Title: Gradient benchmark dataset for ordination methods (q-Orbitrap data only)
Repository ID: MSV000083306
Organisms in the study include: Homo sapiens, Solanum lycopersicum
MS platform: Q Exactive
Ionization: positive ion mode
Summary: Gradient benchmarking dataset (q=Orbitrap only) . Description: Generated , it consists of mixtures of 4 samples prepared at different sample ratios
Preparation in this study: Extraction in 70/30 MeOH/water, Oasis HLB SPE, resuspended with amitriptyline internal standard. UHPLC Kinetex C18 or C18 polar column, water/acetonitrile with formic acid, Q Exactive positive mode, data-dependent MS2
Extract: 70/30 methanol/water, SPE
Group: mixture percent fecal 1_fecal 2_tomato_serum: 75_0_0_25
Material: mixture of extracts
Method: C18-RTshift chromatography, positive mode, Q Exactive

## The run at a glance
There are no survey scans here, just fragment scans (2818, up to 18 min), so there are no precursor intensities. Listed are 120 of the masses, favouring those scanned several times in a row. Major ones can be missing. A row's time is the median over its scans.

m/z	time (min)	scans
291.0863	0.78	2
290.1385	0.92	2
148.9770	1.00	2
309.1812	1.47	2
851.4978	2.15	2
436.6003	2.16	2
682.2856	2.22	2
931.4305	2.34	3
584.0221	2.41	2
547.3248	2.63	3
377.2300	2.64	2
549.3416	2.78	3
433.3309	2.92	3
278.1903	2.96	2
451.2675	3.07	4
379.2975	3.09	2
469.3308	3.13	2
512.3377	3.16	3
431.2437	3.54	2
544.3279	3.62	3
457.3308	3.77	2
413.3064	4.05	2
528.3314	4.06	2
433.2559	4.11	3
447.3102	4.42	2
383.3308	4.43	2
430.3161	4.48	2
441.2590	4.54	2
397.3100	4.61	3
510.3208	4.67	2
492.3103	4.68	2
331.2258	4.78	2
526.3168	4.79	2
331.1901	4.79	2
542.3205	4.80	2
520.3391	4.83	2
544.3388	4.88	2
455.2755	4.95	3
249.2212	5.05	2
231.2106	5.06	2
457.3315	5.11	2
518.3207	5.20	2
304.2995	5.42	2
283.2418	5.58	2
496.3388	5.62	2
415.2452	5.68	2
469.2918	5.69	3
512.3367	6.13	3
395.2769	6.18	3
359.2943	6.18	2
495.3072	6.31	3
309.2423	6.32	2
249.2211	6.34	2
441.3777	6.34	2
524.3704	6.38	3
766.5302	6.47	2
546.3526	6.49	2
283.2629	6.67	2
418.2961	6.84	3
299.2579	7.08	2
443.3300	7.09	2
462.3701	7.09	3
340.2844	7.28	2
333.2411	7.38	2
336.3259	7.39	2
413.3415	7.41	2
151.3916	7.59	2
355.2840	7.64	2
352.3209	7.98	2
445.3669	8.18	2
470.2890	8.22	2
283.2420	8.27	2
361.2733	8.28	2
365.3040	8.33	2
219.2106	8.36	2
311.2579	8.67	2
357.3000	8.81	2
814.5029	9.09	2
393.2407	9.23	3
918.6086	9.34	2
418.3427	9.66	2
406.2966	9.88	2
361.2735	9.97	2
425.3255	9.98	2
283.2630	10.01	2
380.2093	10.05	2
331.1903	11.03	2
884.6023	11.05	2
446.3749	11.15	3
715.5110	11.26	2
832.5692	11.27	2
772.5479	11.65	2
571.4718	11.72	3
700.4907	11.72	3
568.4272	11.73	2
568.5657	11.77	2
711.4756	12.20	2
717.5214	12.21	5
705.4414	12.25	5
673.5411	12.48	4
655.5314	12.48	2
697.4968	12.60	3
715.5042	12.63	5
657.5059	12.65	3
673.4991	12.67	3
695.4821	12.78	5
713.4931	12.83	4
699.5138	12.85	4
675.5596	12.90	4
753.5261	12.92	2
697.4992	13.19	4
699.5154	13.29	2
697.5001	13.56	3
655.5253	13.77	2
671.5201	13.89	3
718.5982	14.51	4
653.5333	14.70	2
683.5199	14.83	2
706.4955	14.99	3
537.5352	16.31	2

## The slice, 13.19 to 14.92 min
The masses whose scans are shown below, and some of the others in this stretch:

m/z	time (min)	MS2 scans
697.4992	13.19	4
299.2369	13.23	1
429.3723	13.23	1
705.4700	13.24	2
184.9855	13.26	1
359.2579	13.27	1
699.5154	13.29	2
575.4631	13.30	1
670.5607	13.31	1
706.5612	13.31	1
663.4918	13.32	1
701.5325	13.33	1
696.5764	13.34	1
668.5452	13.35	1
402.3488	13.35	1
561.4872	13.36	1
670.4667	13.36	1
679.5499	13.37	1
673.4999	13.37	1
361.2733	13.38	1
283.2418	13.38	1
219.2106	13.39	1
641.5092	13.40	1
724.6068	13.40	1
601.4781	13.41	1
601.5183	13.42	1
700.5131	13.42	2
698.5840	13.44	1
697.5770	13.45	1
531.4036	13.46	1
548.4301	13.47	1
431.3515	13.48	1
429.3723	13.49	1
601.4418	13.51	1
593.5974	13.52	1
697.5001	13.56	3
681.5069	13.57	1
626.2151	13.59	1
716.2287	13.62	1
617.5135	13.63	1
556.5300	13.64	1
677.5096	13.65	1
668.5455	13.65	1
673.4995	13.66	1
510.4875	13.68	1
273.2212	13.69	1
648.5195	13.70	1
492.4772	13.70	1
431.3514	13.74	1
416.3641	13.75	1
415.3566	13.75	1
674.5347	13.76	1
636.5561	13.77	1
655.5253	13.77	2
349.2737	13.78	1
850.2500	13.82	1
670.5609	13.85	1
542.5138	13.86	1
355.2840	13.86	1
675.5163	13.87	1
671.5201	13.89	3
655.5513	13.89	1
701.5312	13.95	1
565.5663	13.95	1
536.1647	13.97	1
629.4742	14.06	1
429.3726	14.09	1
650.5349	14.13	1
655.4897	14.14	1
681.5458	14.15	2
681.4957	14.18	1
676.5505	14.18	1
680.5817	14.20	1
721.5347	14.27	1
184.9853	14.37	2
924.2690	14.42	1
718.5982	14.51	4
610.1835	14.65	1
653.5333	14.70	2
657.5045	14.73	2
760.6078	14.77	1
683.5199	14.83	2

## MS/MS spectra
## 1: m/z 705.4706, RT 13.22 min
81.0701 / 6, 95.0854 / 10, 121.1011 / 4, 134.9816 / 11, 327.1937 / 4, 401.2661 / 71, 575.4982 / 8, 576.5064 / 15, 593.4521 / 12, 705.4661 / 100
Fragments with one fitting formula: 95.0854 C7H11+, 81.0701 C6H9+.

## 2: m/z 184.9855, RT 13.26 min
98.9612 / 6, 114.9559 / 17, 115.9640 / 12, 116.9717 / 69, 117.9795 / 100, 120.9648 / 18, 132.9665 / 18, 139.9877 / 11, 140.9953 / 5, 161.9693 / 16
Likely inorganic or metal-containing ion. Estimated probability 0.80.

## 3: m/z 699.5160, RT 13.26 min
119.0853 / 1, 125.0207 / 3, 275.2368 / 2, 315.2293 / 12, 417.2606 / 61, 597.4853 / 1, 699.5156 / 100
Likely formula C41H72O7 ([M+Na]+, ion C41H72NaO7+). Estimated probability 0.75.
Assigned peaks: m/z 125.0207 C4H6NaO3+ | m/z 315.2293 C19H32NaO2+ | m/z 417.2606 C23H38NaO5+ | m/z 699.5156 C41H72NaO7+ precursor

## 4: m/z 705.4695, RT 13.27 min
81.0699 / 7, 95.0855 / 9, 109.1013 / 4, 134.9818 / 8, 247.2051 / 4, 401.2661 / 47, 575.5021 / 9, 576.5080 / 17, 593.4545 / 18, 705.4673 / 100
Fragments with one fitting formula: 109.1013 C8H13+, 95.0855 C7H11+, 81.0699 C6H9+.

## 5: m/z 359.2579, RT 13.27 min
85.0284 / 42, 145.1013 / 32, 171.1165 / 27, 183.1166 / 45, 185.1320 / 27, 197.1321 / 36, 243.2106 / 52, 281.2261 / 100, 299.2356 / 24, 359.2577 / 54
Composition C23H35O3+; not identified further. Estimated probability 1.00.
Assigned peaks: m/z 85.0284 C4H5O2+ | m/z 145.1013 C11H13+ | m/z 171.1165 C13H15+ | m/z 183.1166 C14H15+ | m/z 185.1320 C14H17+ | m/z 197.1321 C15H17+ | m/z 243.2106 C18H27+ | m/z 281.2261 C21H29+ (loss of C2H6O3) | m/z 299.2356 C21H31O+ (loss of C2H4O2) | m/z 359.2577 C23H35O3+ precursor

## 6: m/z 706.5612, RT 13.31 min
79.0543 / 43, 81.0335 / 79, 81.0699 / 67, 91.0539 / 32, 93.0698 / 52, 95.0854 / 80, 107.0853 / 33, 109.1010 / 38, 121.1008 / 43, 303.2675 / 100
Level 4: C42H75NO7 | [M+H]+.
Assigned peaks: m/z 79.0543 C6H7+ | m/z 81.0335 C5H5O+ | m/z 81.0699 C6H9+ | m/z 91.0539 C7H7+ | m/z 93.0698 C7H9+ | m/z 95.0854 C7H11+ | m/z 107.0853 C8H11+ | m/z 109.1010 C8H13+ | m/z 303.2675 C21H35O+

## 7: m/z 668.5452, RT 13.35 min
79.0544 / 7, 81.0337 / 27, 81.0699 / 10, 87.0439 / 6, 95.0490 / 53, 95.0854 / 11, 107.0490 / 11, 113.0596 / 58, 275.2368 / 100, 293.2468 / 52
Candidate ion formulas, none certain: C39H74NO7+, score 0.87. Assuming C39H74NO7+: assigned product ions: 293.2468 C19H33O2+, 275.2368 C19H31O+, 113.0596 C6H9O2+, 107.0490 C7H7O+, 95.0854 C7H11+, 95.0490 C6H7O+, 87.0439 C4H7O2+, 81.0699 C6H9+, 81.0337 C5H5O+, 79.0544 C6H7+.

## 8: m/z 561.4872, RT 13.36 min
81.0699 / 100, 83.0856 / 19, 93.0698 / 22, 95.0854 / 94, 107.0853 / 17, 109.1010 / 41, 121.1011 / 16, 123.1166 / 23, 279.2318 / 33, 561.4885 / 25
Composition C36H65O4+; not identified further. Estimated probability 1.00. Class: Fatty Acyls.
Assigned peaks: m/z 81.0699 C6H9+ | m/z 83.0856 C6H11+ | m/z 93.0698 C7H9+ | m/z 95.0854 C7H11+ | m/z 107.0853 C8H11+ | m/z 109.1010 C8H13+ | m/z 279.2318 C18H31O2+ | m/z 561.4885 C36H65O4+ precursor

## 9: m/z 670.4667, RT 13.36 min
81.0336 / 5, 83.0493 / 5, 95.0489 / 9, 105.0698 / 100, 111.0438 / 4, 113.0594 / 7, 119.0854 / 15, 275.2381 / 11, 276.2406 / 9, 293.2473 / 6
Best ion formula, uncertain: C40H64NO7+. Estimated probability 0.53.
Assigned peaks: m/z 81.0336 C5H5O+ | m/z 83.0493 C5H7O+ | m/z 95.0489 C6H7O+ | m/z 105.0698 C8H9+ | m/z 113.0594 C6H9O2+ | m/z 119.0854 C9H11+ | m/z 293.2473 C19H33O2+

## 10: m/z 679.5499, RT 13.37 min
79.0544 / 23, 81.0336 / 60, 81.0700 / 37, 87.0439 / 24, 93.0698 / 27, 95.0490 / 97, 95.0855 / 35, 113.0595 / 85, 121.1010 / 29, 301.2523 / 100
Formula only (level 4): C41H74O7, [M+H]+.
Assigned peaks: m/z 79.0544 C6H7+ | m/z 81.0336 C5H5O+ | m/z 81.0700 C6H9+ | m/z 87.0439 C4H7O2+ | m/z 93.0698 C7H9+ | m/z 95.0490 C6H7O+ | m/z 95.0855 C7H11+ | m/z 113.0595 C6H9O2+ | m/z 301.2523 C21H33O+

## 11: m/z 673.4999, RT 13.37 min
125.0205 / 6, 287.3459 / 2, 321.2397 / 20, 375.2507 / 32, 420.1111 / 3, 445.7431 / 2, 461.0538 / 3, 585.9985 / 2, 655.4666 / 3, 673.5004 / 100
Candidate ion formulas, none certain: C39H70NaO7+, score 0.08.

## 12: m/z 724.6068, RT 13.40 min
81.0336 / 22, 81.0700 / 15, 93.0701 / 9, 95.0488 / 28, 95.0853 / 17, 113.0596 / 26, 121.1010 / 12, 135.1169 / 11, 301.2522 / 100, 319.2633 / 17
Candidate ion formulas, none certain: C43H82NO7+, score 0.60. If right, neutral C43H81NO7, [M+H]+. Assuming C43H82NO7+: fragments: 319.2633 C21H35O2+, 301.2522 C21H33O+, 113.0596 C6H9O2+, 95.0853 C7H11+, 95.0488 C6H7O+, 93.0701 C7H9+, 81.0700 C6H9+, 81.0336 C5H5O+.

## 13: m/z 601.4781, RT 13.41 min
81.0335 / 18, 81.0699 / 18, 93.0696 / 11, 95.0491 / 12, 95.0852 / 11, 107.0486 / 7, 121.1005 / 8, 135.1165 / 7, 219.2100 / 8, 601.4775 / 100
Candidate ion formulas, none certain: C33H65N2O7+, score 0.77. Assuming C33H65N2O7+: fragment formulas: 219.2100 C16H27+, 107.0486 C7H7O+, 95.0852 C7H11+, 95.0491 C6H7O+, 93.0696 C7H9+, 81.0699 C6H9+, 81.0335 C5H5O+.

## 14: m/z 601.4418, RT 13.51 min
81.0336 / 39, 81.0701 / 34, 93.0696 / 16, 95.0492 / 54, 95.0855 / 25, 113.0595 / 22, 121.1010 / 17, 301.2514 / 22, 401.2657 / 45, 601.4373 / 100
Fragments with one fitting formula: 113.0595 C6H9O2+, 95.0855 C7H11+, 95.0492 C6H7O+, 93.0696 C7H9+, 81.0701 C6H9+, 81.0336 C5H5O+.

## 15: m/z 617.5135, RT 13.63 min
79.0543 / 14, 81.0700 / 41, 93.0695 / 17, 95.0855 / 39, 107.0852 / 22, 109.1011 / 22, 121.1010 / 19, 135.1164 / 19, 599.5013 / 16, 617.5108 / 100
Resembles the [M+H]+ spectrum of DG 36:6 (m/z 613.4827); the precursor differs by +H4. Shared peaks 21, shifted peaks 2. Ion C39H69O5+, neutral C39H68O5. The formula is firmer than the structure.
Assigned peaks: m/z 79.0543 C6H7+ | m/z 81.0700 C6H9+ | m/z 93.0695 C7H9+ | m/z 95.0855 C7H11+ | m/z 107.0852 C8H11+ | m/z 109.1011 C8H13+ | m/z 617.5108 C39H69O5+ precursor

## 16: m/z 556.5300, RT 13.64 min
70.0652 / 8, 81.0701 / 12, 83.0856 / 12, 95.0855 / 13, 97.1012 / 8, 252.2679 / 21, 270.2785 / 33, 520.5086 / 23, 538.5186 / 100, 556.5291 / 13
Likely formula C34H69NO4 ([M+H]+, ion C34H70NO4+). Estimated probability 0.96. Class: Sphingolipids.
Assigned peaks: m/z 70.0652 C4H8N+ | m/z 81.0701 C6H9+ | m/z 83.0856 C6H11+ | m/z 95.0855 C7H11+ | m/z 97.1012 C7H13+ | m/z 252.2679 C17H34N+ | m/z 270.2785 C17H36NO+ | m/z 520.5086 C34H66NO2+ (loss of 2 H2O) | m/z 538.5186 C34H68NO3+ (loss of H2O) | m/z 556.5291 C34H70NO4+ precursor

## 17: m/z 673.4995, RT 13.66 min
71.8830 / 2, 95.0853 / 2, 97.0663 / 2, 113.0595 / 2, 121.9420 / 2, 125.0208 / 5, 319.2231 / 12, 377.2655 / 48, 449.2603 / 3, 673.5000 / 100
Likely formula C39H70O7 ([M+Na]+, ion C39H70NaO7+). Estimated probability 0.80. Class: Fatty Acyls. This ion alone may not settle the call.
Assigned peaks: m/z 95.0853 C7H11+ | m/z 113.0595 C6H9O2+ | m/z 125.0208 C4H6NaO3+ | m/z 319.2231 C18H32NaO3+ | m/z 377.2655 C21H38NaO4+ | m/z 673.5000 C39H70NaO7+ precursor

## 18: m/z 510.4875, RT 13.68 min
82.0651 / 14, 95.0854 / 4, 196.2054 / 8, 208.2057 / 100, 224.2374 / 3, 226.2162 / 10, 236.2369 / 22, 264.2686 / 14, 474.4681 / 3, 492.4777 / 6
Likely formula C32H63NO3 ([M+H]+, ion C32H64NO3+). Estimated probability 0.95. Class: Sphingolipids.
Assigned peaks: m/z 82.0651 C5H8N+ | m/z 196.2054 C13H26N+ | m/z 208.2057 C14H26N+ | m/z 226.2162 C14H28NO+ | m/z 236.2369 C16H30N+ | m/z 264.2686 C18H34N+ | m/z 492.4777 C32H62NO2+ (loss of H2O)

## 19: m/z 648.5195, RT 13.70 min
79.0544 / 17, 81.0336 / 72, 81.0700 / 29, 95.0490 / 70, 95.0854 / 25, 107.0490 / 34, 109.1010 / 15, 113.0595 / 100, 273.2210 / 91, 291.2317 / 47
Best ion formula, uncertain: C39H70NO6+. Estimated probability 0.54.
Assigned peaks: m/z 79.0544 C6H7+ | m/z 81.0336 C5H5O+ | m/z 81.0700 C6H9+ | m/z 95.0490 C6H7O+ | m/z 95.0854 C7H11+ | m/z 107.0490 C7H7O+ | m/z 109.1010 C8H13+ | m/z 113.0595 C6H9O2+ | m/z 273.2210 C19H29O+ | m/z 291.2317 C19H31O2+

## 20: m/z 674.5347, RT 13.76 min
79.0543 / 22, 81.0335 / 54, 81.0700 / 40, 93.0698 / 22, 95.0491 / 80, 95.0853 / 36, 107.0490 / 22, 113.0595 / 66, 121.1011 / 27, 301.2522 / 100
Ion C41H72NO6+; neutral C41H68O6, RDBE 8; structure open.
Assigned peaks: m/z 79.0543 C6H7+ | m/z 81.0335 C5H5O+ | m/z 81.0700 C6H9+ | m/z 93.0698 C7H9+ | m/z 95.0491 C6H7O+ | m/z 95.0853 C7H11+ | m/z 107.0490 C7H7O+ | m/z 113.0595 C6H9O2+ | m/z 301.2522 C21H33O+

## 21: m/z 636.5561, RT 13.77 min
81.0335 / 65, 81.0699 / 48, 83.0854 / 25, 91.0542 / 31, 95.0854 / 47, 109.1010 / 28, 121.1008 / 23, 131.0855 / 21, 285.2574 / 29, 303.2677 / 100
Best ion formula, uncertain: C39H74NO5+.
Assigned peaks: m/z 81.0335 C5H5O+ | m/z 81.0699 C6H9+ | m/z 83.0854 C6H11+ | m/z 91.0542 C7H7+ | m/z 95.0854 C7H11+ | m/z 109.1010 C8H13+ | m/z 131.0855 C10H11+ | m/z 285.2574 C21H33+ | m/z 303.2677 C21H35O+

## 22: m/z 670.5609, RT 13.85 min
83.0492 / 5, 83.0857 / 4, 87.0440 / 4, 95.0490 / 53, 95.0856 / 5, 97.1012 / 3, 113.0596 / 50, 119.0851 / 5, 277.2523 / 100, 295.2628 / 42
Formula only (level 4): C39H75NO7, [M+H]+.
Assigned peaks: m/z 83.0492 C5H7O+ | m/z 95.0490 C6H7O+ | m/z 95.0856 C7H11+ | m/z 113.0596 C6H9O2+ | m/z 119.0851 C9H11+ | m/z 277.2523 C19H33O+ | m/z 295.2628 C19H35O2+

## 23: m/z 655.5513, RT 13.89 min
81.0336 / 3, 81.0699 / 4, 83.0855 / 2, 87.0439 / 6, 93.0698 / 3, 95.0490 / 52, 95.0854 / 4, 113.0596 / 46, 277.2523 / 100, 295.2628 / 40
Candidate ion formulas, none certain: C39H75O7+, score 0.78; C40H71N4O3+, score 0.14. If right, neutral C39H74O7, [M+H]+. Assuming C39H75O7+: fragments: 295.2628 C19H35O2+, 277.2523 C19H33O+, 113.0596 C6H9O2+, 95.0854 C7H11+, 95.0490 C6H7O+, 87.0439 C4H7O2+.

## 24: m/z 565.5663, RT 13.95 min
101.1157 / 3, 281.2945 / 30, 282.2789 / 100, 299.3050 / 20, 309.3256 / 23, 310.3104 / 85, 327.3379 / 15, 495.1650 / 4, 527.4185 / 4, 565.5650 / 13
[M+H]+ of C36H72N2O2; probably N-[2-(hexadecanoylamino)ethyl]octadecanamide, CCCCCCCCCCCCCCCCCC(=O)NCCNC(=O)CCCCCCCCCCCCCCC or a near isomer. Estimated probability 0.73. Class: Fatty Acyls.
Assigned peaks: m/z 281.2945 C18H37N2+ | m/z 282.2789 C18H36NO+ | m/z 299.3050 C18H39N2O+ | m/z 309.3256 C20H41N2+ | m/z 310.3104 C20H40NO+ | m/z 565.5650 C36H73N2O2+ precursor

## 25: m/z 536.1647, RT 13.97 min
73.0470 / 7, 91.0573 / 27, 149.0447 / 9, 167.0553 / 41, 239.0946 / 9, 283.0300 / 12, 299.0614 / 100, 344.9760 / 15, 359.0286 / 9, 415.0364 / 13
Likely siloxane background ion. Estimated probability 0.95.

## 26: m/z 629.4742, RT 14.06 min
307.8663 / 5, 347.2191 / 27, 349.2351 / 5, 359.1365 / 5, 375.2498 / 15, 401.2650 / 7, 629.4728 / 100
Best ion formula, uncertain: C37H66NaO6+. Estimated probability 0.57.
Assigned peaks: m/z 347.2191 C19H32NaO4+ | m/z 349.2351 C19H34NaO4+ | m/z 375.2498 C21H36NaO4+ | m/z 401.2650 C23H38NaO4+ | m/z 629.4728 C37H66NaO6+ precursor

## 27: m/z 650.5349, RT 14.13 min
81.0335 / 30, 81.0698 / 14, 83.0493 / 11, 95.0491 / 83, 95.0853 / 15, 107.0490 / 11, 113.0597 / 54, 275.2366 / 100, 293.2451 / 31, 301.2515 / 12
Candidate ion formulas, none certain: C39H72NO6+, score 0.71. If right, neutral C39H68O6, [M+NH4]+. Assuming C39H72NO6+: fragments: 301.2515 C21H33O+, 275.2366 C19H31O+, 113.0597 C6H9O2+, 107.0490 C7H7O+, 95.0853 C7H11+, 95.0491 C6H7O+, 83.0493 C5H7O+, 81.0698 C6H9+, 81.0335 C5H5O+.

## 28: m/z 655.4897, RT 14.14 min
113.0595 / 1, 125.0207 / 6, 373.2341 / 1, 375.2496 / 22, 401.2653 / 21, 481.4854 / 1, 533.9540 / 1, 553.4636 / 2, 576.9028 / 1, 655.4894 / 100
Fragments with one fitting formula: 113.0595 C6H9O2+. Candidate ion formulas, none certain: C39H68NaO6+, score 0.09.

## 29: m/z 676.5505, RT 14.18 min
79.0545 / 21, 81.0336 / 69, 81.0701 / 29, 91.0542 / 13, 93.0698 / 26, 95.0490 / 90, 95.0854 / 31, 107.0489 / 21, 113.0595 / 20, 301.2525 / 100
Formula C41H70O6 ([M+NH4]+), rings plus double bonds: 7. No structure assigned.
Assigned peaks: m/z 79.0545 C6H7+ | m/z 81.0336 C5H5O+ | m/z 81.0701 C6H9+ | m/z 91.0542 C7H7+ | m/z 93.0698 C7H9+ | m/z 95.0490 C6H7O+ | m/z 95.0854 C7H11+ | m/z 107.0489 C7H7O+ | m/z 113.0595 C6H9O2+ | m/z 301.2525 C21H33O+

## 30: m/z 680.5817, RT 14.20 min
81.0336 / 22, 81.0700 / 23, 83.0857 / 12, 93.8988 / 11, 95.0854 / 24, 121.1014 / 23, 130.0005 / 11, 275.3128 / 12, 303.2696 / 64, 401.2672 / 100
Best ion formula, uncertain: C41H78NO6+.

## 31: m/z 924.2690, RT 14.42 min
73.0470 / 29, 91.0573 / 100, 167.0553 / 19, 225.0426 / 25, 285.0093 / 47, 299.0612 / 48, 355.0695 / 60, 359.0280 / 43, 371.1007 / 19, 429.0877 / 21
Likely siloxane background ion. Estimated probability 0.95.

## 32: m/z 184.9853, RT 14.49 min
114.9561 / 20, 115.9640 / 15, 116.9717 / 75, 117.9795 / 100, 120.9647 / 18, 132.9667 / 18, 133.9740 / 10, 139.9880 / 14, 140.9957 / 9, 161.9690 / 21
Likely inorganic or metal-containing ion. Estimated probability 0.80.

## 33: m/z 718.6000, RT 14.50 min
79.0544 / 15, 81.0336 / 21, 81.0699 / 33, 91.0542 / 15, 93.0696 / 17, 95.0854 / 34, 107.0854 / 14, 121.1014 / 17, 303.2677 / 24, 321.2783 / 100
Fragments with one fitting formula: 107.0854 C8H11+, 95.0854 C7H11+, 93.0696 C7H9+, 91.0542 C7H7+, 81.0699 C6H9+, 81.0336 C5H5O+, 79.0544 C6H7+. Candidate ion formulas, none certain: C44H80NO6+, score 0.19.

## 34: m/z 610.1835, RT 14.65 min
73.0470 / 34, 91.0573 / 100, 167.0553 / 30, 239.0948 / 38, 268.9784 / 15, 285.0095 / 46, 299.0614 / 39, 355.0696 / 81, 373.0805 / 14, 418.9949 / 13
Likely siloxane background ion. Estimated probability 0.95.

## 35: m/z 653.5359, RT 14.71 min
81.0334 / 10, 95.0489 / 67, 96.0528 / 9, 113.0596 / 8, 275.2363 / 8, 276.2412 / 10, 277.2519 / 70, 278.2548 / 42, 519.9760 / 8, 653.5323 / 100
Fragments with one fitting formula: 113.0596 C6H9O2+, 95.0489 C6H7O+, 81.0334 C5H5O+.

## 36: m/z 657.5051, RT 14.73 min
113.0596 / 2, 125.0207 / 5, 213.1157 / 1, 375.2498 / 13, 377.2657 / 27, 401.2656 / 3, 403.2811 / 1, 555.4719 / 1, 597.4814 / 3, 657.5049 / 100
Likely formula C39H70O6 ([M+Na]+, ion C39H70NaO6+). Estimated probability 0.74. Class: Glycerolipids.
Assigned peaks: m/z 113.0596 C6H9O2+ | m/z 125.0207 C4H6NaO3+ | m/z 375.2498 C21H36NaO4+ | m/z 377.2657 C21H38NaO4+ | m/z 401.2656 C23H38NaO4+ | m/z 657.5049 C39H70NaO6+ precursor

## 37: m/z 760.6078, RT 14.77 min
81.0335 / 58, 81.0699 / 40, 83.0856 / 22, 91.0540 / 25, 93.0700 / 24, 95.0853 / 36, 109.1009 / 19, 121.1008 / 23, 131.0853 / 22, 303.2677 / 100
Fragments with one fitting formula: 131.0853 C10H11+, 109.1009 C8H13+, 95.0853 C7H11+, 93.0700 C7H9+, 91.0540 C7H7+, 83.0856 C6H11+, 81.0699 C6H9+, 81.0335 C5H5O+.

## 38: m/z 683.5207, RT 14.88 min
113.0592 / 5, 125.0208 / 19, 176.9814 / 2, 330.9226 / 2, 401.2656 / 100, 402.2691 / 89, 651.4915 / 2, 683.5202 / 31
Likely formula C41H72O6 ([M+Na]+, ion C41H72NaO6+). A better scan would help confirm this. Estimated probability 0.75.
Assigned peaks: m/z 113.0592 C6H9O2+ | m/z 125.0208 C4H6NaO3+ | m/z 401.2656 C23H38NaO4+ | m/z 683.5202 C41H72NaO6+ precursor

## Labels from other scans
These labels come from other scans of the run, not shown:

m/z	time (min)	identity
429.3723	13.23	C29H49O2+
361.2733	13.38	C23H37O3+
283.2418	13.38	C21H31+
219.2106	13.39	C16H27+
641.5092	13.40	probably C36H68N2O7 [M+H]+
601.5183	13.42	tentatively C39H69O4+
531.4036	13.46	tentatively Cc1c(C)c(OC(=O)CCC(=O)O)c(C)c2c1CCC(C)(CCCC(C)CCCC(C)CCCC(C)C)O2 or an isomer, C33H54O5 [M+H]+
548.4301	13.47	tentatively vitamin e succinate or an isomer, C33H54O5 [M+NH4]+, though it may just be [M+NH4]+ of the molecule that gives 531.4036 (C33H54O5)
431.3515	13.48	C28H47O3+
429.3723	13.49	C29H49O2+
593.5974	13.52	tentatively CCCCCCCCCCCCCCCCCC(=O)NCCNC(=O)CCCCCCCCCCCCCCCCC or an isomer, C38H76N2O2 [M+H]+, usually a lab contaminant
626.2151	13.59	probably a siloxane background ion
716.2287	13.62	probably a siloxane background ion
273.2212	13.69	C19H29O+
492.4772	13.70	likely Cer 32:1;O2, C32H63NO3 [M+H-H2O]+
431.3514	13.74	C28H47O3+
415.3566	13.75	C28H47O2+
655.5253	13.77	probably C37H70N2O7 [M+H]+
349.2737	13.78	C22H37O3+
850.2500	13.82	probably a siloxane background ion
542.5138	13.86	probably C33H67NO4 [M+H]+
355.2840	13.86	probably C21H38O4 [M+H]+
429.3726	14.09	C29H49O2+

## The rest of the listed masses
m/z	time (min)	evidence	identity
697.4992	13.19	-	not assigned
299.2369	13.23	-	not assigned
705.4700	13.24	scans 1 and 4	not assigned
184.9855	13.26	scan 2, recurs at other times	probably an inorganic or metal-containing ion (perhaps background, or a peak's tail)
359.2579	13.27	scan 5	C23H35O3+
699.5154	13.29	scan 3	probably C41H72O7 [M+Na]+
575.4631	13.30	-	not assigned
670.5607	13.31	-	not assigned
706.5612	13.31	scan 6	probably C42H75NO7 [M+H]+
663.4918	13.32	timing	probably [M+Na]+ of the molecule that gives 641.5092 (C36H68N2O7)
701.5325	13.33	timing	probably [M+Na]+ of the molecule that gives 679.5499 (C41H74O7)
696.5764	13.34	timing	probably [M+NH4]+ of the molecule that gives 679.5499 (C41H74O7)
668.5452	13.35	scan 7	not assigned
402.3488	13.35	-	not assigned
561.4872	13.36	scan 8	C36H65O4+
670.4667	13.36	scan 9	tentatively C40H64NO7+
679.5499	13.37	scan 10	probably C41H74O7 [M+H]+
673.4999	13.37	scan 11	not assigned
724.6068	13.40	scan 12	not assigned
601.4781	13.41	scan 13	not assigned
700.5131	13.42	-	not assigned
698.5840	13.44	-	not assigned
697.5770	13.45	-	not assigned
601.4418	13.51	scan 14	not assigned
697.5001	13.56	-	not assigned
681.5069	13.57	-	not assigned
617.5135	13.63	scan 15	probably C39H68O5 [M+H]+
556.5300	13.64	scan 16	probably C34H69NO4 [M+H]+
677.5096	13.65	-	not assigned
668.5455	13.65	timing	probably [M+NH4]+ of the molecule that gives 673.4995 (C39H70O7)
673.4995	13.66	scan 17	probably C39H70O7 [M+Na]+
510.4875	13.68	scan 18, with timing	probably [M+H]+ of the molecule that gives 492.4772 (likely Cer 32:1;O2)
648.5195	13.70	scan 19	tentatively C39H70NO6+
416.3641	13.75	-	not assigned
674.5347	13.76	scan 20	C41H72NO6+
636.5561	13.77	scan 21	tentatively C39H74NO5+
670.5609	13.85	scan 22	probably C39H75NO7 [M+H]+
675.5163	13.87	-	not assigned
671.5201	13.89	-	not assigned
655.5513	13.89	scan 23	not assigned
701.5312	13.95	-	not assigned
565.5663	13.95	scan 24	likely N-[2-(hexadecanoylamino)ethyl]octadecanamide or an isomer, C36H72N2O2 [M+H]+, usually a lab contaminant
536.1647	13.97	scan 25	probably a siloxane background ion
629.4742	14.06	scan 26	tentatively C37H66NaO6+
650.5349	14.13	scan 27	not assigned
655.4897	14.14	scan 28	not assigned
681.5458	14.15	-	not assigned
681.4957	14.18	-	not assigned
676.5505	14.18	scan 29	probably C41H70O6 [M+NH4]+
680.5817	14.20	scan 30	tentatively C41H78NO6+
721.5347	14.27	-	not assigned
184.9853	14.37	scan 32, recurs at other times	probably an inorganic or metal-containing ion (perhaps background, or a peak's tail)
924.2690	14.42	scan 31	probably a siloxane background ion
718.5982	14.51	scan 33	not assigned
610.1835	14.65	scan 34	probably a siloxane background ion
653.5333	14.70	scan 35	not assigned
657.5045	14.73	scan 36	probably C39H70O6 [M+Na]+
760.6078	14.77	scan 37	not assigned
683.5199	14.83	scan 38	probably C41H72O6 [M+Na]+

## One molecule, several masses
- At 13.37 min, 3 masses probably come from one molecule, C41H74O7: 679.5499 [M+H]+, 701.5325 [M+Na]+ and 696.5764 [M+NH4]+.
- At 13.40 min, 2 masses probably come from one molecule, C36H68N2O7: 641.5092 [M+H]+ and 663.4918 [M+Na]+.
- At 13.66 min, 2 masses probably come from one molecule, C39H70O7: 673.4995 [M+Na]+ and 668.5455 [M+NH4]+.
- At 13.70 min, 2 masses probably come from one molecule, likely Cer 32:1;O2 (C32H63NO3): 492.4772 [M+H-H2O]+ and 510.4875 [M+H]+.